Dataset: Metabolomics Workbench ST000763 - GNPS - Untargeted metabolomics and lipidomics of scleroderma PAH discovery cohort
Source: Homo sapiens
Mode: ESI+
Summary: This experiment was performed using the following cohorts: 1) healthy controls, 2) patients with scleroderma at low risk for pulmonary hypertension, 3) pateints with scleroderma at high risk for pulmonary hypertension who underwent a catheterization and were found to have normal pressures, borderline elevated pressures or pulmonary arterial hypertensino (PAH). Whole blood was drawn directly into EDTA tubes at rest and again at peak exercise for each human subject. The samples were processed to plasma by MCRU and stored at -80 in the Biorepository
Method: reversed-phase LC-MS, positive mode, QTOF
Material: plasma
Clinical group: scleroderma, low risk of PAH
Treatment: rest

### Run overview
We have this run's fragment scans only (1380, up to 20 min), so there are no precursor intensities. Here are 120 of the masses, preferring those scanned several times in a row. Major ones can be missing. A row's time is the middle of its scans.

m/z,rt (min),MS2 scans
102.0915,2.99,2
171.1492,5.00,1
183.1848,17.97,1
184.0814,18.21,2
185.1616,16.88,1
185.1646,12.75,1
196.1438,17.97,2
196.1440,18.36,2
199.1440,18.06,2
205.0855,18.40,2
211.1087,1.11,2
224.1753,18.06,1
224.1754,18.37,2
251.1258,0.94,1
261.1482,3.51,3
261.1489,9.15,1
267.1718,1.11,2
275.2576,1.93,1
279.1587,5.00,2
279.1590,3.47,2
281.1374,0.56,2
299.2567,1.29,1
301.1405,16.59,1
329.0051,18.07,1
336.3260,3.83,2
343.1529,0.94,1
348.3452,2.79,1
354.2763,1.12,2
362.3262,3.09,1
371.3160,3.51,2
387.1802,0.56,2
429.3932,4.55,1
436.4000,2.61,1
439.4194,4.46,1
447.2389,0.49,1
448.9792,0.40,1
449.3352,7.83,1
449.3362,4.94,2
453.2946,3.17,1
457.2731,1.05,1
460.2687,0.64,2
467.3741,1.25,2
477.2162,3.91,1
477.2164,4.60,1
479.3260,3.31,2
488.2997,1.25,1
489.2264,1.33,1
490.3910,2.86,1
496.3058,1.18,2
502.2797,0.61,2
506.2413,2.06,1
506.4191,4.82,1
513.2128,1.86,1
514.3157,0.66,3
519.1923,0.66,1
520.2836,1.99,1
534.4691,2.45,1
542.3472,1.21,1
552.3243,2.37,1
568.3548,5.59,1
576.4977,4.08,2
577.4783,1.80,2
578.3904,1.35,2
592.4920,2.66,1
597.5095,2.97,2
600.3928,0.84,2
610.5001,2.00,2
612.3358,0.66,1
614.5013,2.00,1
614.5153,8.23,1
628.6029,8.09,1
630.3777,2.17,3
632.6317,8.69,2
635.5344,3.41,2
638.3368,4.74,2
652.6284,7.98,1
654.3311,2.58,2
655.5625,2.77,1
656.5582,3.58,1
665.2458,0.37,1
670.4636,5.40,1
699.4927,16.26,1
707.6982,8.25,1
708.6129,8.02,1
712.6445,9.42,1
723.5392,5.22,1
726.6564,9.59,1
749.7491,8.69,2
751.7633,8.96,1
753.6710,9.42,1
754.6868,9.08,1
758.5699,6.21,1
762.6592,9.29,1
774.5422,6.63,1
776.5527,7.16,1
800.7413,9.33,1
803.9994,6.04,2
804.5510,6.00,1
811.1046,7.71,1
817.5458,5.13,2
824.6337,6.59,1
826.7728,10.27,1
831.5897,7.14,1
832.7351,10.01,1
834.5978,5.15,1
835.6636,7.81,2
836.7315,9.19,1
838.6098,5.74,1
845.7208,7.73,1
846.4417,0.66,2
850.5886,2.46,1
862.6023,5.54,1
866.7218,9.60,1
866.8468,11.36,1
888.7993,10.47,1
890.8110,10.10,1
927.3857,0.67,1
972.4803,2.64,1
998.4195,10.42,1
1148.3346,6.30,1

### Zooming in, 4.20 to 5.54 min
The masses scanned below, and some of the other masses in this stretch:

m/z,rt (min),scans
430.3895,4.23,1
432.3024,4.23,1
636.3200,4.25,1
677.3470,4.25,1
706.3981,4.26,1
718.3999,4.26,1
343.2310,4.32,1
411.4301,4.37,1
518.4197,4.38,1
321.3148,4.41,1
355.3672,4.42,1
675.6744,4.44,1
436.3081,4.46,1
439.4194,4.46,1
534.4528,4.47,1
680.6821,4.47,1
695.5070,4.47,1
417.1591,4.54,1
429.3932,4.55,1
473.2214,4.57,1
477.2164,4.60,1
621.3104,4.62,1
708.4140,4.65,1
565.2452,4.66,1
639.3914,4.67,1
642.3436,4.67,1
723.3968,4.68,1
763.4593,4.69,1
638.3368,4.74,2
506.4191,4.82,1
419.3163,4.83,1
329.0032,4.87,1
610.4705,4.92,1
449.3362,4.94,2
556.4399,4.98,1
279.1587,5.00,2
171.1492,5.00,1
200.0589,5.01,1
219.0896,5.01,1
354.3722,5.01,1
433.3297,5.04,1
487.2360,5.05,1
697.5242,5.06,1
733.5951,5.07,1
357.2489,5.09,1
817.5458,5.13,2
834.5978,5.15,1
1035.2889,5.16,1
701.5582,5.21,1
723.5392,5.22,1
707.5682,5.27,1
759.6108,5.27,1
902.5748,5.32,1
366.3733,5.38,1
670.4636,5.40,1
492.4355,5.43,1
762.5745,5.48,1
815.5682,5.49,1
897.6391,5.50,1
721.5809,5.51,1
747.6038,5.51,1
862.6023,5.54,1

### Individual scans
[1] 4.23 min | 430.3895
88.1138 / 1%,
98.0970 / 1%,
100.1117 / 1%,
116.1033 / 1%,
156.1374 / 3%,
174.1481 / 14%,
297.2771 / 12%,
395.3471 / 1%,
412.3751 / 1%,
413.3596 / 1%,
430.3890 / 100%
Ion C25H52NO4+, likely [M+H]+ of C25H51NO4; structure open. Class: Fatty Acyls.
Fragment ions: m/z 98.0970 C6H12N+; m/z 100.1117 C6H14N+; m/z 156.1374 C9H18NO+; m/z 174.1481 C9H20NO2+; m/z 297.2771 C19H37O2+ (C6H15NO2 lost); m/z 430.3890 C25H52NO4+ precursor
Possible structures for C25H51NO4 [M+H]+ (probability): 0.17 CCCCCCCCCCCCCCCC(=O)OC(C)CN(CC(C)O)CC(C)O (in silico); 0.83 other

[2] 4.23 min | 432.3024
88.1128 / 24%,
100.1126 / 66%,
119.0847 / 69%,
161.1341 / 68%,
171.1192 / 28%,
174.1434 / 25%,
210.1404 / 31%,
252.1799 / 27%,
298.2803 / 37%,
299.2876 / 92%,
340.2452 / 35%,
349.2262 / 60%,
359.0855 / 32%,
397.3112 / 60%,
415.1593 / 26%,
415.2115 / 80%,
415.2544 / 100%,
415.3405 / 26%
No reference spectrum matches. No confident formula. By mass alone: 100.1126 C6H14N+, 88.1128 C5H14N+.

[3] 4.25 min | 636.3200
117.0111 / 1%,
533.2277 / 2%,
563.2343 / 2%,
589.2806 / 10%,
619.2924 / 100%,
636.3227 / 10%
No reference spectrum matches. Ranked ion formulas (unconfirmed): C39H46ClF3NO+ 0.12. Precursor loses NH3 to 619.2924.

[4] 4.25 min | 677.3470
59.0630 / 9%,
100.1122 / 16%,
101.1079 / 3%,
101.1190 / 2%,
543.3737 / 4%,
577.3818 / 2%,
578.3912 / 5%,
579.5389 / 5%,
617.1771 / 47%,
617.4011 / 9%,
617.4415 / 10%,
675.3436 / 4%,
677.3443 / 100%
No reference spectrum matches. No confident formula. By mass alone: 101.1079 C5H13N2+, 100.1122 C6H14N+.

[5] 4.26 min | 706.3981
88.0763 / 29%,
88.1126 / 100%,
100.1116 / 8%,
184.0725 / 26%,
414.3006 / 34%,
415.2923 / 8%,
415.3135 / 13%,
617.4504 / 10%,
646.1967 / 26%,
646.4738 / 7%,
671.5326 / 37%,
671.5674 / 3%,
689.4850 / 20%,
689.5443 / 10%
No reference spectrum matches. No confident formula. By mass alone: 100.1116 C6H14N+, 88.1126 C5H14N+, 88.0763 C4H10NO+.

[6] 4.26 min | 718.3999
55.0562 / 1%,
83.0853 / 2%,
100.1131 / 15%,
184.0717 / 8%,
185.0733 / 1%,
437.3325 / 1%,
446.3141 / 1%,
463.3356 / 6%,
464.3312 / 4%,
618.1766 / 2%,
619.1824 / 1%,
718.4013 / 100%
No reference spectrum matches. No confident formula. By mass alone: 100.1131 C6H14N+, 83.0853 C6H11+.

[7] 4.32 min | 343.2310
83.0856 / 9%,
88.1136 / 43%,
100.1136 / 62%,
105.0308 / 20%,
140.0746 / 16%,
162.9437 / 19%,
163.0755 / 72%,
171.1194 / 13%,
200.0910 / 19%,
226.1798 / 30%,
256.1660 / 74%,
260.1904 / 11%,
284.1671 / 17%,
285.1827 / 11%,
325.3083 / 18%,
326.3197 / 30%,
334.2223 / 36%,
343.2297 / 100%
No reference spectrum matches. No confident formula. By mass alone: 83.0856 C6H11+.

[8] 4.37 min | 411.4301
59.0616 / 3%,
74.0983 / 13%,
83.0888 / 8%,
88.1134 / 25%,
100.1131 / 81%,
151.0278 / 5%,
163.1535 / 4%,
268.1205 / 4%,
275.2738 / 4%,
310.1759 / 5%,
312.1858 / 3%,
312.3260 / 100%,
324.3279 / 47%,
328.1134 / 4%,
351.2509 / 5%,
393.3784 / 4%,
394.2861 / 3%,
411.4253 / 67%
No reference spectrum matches. Ranked ion formulas (unconfirmed): C26H55N2O+ 0.26. By mass alone: 100.1131 C6H14N+.

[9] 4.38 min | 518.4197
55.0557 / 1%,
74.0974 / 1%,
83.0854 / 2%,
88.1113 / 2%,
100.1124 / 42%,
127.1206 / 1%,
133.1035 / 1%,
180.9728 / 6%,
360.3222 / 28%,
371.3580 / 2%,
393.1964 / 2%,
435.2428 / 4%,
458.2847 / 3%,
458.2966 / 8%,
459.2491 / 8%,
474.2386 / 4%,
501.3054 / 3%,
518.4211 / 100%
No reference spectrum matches. Ranked ion formulas (unconfirmed): C32H56NO4+ 0.41. By mass alone: 100.1124 C6H14N+.

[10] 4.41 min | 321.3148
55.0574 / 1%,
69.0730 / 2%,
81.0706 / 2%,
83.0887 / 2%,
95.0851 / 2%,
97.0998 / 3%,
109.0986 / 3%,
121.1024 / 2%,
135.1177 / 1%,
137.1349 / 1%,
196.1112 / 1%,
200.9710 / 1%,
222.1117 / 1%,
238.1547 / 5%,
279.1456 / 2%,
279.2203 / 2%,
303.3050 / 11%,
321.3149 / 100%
The ion is C22H41O+.

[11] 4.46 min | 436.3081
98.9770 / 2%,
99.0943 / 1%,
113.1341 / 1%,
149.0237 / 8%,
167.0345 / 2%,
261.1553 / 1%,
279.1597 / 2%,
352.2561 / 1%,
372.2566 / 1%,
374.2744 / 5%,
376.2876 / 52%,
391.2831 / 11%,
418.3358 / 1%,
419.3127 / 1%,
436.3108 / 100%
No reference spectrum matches. Ranked ion formulas (unconfirmed): C22H46NO5S+ 0.50. Assuming C22H46NO5S+: fragment formulas: 376.2876 C20H42NO3S+, 374.2744 C20H40NO3S+. Precursor loses C2H4O2 to 376.2876.

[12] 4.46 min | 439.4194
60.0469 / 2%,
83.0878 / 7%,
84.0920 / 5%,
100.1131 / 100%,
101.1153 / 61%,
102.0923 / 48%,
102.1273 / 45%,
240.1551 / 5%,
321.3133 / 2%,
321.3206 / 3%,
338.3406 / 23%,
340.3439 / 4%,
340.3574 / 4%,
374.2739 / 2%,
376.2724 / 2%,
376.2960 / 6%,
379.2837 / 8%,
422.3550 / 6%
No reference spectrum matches. No confident formula. By mass alone: 102.1273 C6H16N+, 102.0923 C5H12NO+, 100.1131 C6H14N+.

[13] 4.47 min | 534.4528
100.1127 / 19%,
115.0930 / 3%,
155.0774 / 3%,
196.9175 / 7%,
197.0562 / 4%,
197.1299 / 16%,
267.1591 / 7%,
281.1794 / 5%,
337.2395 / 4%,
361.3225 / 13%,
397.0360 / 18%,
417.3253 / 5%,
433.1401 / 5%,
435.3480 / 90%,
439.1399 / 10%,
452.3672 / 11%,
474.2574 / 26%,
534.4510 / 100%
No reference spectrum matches. Ranked ion formulas (unconfirmed): C33H60NO4+ 0.25. By mass alone: 100.1127 C6H14N+.

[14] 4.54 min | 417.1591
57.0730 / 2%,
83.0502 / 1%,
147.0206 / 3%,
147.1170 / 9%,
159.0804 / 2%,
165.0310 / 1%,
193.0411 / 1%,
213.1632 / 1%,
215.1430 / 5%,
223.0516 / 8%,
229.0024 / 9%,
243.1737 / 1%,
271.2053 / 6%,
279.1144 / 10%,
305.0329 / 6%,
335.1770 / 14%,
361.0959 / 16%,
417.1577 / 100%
[M+H]+ of C19H30O6P2; best candidate, uncertain: CC(C)(C)c1ccc(OP2OCC3(COP(O)OC3)CO2)c(C(C)(C)C)c1.
Fragment ions: m/z 83.0502 C5H7O+; m/z 147.0206 C5H8O3P+; m/z 147.1170 C11H15+; m/z 159.0804 C11H11O+; m/z 213.1632 C16H21+; m/z 215.1430 C15H19O+; m/z 223.0516 C11H12O3P+ (C8H19O3P lost); m/z 229.0024 C5H11O6P2+ (C14H20 lost); m/z 243.1737 C17H23O+ (C2H8O5P2 lost); m/z 279.1144 C15H20O3P+ (C4H11O3P lost); m/z 305.0329 C11H15O6P2+ (C8H16 lost); m/z 335.1770 C19H28O3P+ (H3O3P lost); m/z 361.0959 C15H23O6P2+ (C4H8 lost); m/z 417.1577 C19H31O6P2+ precursor
Possible structures for C19H30O6P2 [M+H]+ (probability): 0.60 CC(C)(C)c1ccc(OP2OCC3(COP(O)OC3)CO2)c(C(C)(C)C)c1; 0.40 other

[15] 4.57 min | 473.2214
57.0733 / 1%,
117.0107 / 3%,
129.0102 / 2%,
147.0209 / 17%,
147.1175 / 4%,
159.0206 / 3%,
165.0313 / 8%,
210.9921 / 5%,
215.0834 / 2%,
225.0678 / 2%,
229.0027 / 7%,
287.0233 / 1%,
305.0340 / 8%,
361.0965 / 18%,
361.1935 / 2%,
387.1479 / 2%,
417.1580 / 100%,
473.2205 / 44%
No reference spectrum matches. Ranked ion formulas (unconfirmed): C23H39O6P2+ 0.23. Precursor loses C4H8 to 417.1580.

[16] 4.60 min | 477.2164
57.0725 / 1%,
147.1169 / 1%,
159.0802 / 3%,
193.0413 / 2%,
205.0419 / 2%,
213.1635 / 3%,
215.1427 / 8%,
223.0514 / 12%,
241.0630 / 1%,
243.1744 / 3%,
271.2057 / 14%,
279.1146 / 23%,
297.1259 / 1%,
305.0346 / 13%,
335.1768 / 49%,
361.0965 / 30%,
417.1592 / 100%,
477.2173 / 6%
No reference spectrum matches. Ranked ion formulas (unconfirmed): C29H34O4P+ 0.67; C31H29N2O3+ 0.17. If right, neutral C29H33O4P, [M+H]+. Assuming C29H34O4P+: fragment formulas: 417.1592 C26H26O3P+, 361.0965 C22H18O3P+, 335.1768 C19H28O3P+, 305.0346 C18H10O3P+, 279.1146 C15H20O3P+, 271.2057 C19H27O+, 223.0514 C11H12O3P+, 215.1427 C15H19O+.

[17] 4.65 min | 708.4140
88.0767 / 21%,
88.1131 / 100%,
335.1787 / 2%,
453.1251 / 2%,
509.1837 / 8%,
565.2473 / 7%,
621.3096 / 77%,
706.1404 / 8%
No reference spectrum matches. No confident formula. By mass alone: 88.1131 C5H14N+, 88.0767 C4H10NO+.

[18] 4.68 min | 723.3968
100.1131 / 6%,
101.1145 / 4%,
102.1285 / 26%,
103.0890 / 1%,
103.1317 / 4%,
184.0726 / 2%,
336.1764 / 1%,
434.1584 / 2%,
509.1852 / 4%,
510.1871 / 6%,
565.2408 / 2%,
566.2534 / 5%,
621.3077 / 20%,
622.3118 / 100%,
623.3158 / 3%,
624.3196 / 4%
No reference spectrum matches. No confident formula. By mass alone: 102.1285 C6H16N+, 100.1131 C6H14N+.

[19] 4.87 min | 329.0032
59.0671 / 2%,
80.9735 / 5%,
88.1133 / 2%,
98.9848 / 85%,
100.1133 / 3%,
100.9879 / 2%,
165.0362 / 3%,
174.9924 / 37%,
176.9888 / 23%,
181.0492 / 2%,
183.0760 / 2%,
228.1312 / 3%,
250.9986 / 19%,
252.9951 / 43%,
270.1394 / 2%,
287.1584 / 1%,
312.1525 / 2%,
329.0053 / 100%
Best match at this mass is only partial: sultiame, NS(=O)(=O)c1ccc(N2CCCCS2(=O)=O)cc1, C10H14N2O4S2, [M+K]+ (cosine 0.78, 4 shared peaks). No confident formula.

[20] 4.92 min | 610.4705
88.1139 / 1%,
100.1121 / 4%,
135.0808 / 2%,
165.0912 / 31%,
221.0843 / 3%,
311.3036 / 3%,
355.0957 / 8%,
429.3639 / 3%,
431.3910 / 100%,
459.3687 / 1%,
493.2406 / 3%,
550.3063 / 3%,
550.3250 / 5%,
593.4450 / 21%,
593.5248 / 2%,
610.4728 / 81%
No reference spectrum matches. Ranked ion formulas (unconfirmed): C35H64NO7+ 0.20. Precursor loses NH3 to 593.4450.

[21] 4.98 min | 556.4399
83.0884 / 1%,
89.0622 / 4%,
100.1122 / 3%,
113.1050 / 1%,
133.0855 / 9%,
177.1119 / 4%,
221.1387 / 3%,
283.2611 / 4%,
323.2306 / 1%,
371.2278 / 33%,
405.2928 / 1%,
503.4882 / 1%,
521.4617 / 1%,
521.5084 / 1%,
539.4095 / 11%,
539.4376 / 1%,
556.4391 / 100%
[M+NH4]+ of C28H58O9; a weak lead is Octaethylene glycol monododecyl ether, CCCCCCCCCCCCOCCOCCOCCOCCOCCOCCOCCOCCO or something close to it.
Fragment ions: m/z 133.0855 C6H13O3+; m/z 177.1119 C8H17O4+; m/z 221.1387 C10H21O5+; m/z 371.2278 C16H35O9+ (C12H27N lost); m/z 556.4391 C28H62NO9+ precursor
Possible structures for C28H58O9 [M+NH4]+ (probability): 0.41 Octaethylene glycol monododecyl ether, CCCCCCCCCCCCOCCOCCOCCOCCOCCOCCOCCOCCO; 0.59 other

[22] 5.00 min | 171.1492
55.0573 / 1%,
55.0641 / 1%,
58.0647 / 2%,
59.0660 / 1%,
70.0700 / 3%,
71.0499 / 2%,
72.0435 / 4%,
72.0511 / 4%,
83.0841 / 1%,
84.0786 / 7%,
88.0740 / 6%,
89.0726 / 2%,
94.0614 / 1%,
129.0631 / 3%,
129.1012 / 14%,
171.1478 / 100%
Ion C9H19N2O+, likely [M+H]+ of C9H18N2O; structure open.

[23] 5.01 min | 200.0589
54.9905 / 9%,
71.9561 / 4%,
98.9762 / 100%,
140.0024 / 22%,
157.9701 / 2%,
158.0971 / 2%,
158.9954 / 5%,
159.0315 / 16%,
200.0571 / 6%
Likely calcium adduct ion: CaC7H14NO3+.

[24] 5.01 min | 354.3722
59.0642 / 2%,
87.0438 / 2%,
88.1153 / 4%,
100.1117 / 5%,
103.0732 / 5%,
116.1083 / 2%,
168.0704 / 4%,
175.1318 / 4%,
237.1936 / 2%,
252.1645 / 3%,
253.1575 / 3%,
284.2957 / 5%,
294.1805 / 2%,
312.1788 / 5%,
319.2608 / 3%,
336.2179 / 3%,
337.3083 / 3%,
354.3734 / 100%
Ion formula probably C23H48NO+. This scan alone may not settle the call.

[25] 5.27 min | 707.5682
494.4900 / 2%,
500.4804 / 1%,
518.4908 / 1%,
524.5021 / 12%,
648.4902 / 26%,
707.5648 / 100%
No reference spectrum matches. Ranked ion formulas (unconfirmed): C45H75N2O4+ 0.09.

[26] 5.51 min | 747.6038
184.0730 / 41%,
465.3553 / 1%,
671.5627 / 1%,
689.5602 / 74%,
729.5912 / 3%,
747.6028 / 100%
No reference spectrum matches. Ranked ion formulas (unconfirmed): C46H84O5P+ 0.20.

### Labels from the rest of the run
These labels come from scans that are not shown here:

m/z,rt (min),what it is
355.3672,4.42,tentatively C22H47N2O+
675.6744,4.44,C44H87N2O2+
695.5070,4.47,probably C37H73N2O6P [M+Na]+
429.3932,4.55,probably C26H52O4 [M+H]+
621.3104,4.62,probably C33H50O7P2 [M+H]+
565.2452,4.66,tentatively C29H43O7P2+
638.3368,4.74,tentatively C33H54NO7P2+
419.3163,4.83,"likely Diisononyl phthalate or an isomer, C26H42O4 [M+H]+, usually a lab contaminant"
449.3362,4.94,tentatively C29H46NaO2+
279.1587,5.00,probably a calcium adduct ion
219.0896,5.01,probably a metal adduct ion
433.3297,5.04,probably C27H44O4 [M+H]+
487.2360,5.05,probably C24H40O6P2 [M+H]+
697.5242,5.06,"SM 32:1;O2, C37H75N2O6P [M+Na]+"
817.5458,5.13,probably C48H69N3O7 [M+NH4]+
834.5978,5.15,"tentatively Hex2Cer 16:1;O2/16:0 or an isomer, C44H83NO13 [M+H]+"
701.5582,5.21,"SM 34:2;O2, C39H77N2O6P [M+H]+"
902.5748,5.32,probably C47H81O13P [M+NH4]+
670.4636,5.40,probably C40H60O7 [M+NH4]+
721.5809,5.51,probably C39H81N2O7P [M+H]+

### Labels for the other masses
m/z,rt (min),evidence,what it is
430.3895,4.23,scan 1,probably C25H51NO4 [M+H]+
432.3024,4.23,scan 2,unknown
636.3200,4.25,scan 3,unknown
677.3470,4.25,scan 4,unknown
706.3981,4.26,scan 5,unknown
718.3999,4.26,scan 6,unknown
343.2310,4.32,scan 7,unknown
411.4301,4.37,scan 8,unknown
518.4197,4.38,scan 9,unknown
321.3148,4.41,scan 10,probably C22H41O+
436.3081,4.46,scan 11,unknown
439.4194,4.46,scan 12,unknown
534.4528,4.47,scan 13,unknown
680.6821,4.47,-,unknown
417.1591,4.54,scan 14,"tentatively CC(C)(C)c1ccc(OP2OCC3(COP(O)OC3)CO2)c(C(C)(C)C)c1, C19H30O6P2 [M+H]+, usually a lab contaminant"
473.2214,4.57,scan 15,unknown
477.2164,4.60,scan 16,unknown
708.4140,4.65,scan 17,unknown
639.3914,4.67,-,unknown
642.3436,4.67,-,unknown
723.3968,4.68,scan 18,unknown
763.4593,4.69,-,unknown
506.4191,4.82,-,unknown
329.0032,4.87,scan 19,unknown
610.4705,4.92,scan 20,unknown
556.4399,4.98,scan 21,"tentatively Octaethylene glycol monododecyl ether or an isomer, C28H58O9 [M+NH4]+, usually a lab contaminant"
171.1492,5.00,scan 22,probably C9H18N2O [M+H]+
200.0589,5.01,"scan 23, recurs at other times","probably a calcium adduct ion (perhaps background, or a peak's tail)"
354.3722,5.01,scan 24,tentatively C23H48NO+
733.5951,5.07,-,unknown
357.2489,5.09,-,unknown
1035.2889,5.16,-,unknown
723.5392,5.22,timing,probably [M+Na]+ of the molecule that gives 701.5582 (SM 34:2;O2)
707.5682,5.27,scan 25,unknown
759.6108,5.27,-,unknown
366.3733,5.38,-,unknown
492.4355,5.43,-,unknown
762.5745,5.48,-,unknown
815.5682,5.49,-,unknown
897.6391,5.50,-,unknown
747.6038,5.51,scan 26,unknown
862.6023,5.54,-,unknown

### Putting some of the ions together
- At 5.21 min, 2 masses probably come from one molecule, SM 34:2;O2 (C39H77N2O6P): 701.5582 [M+H]+ and 723.5392 [M+Na]+.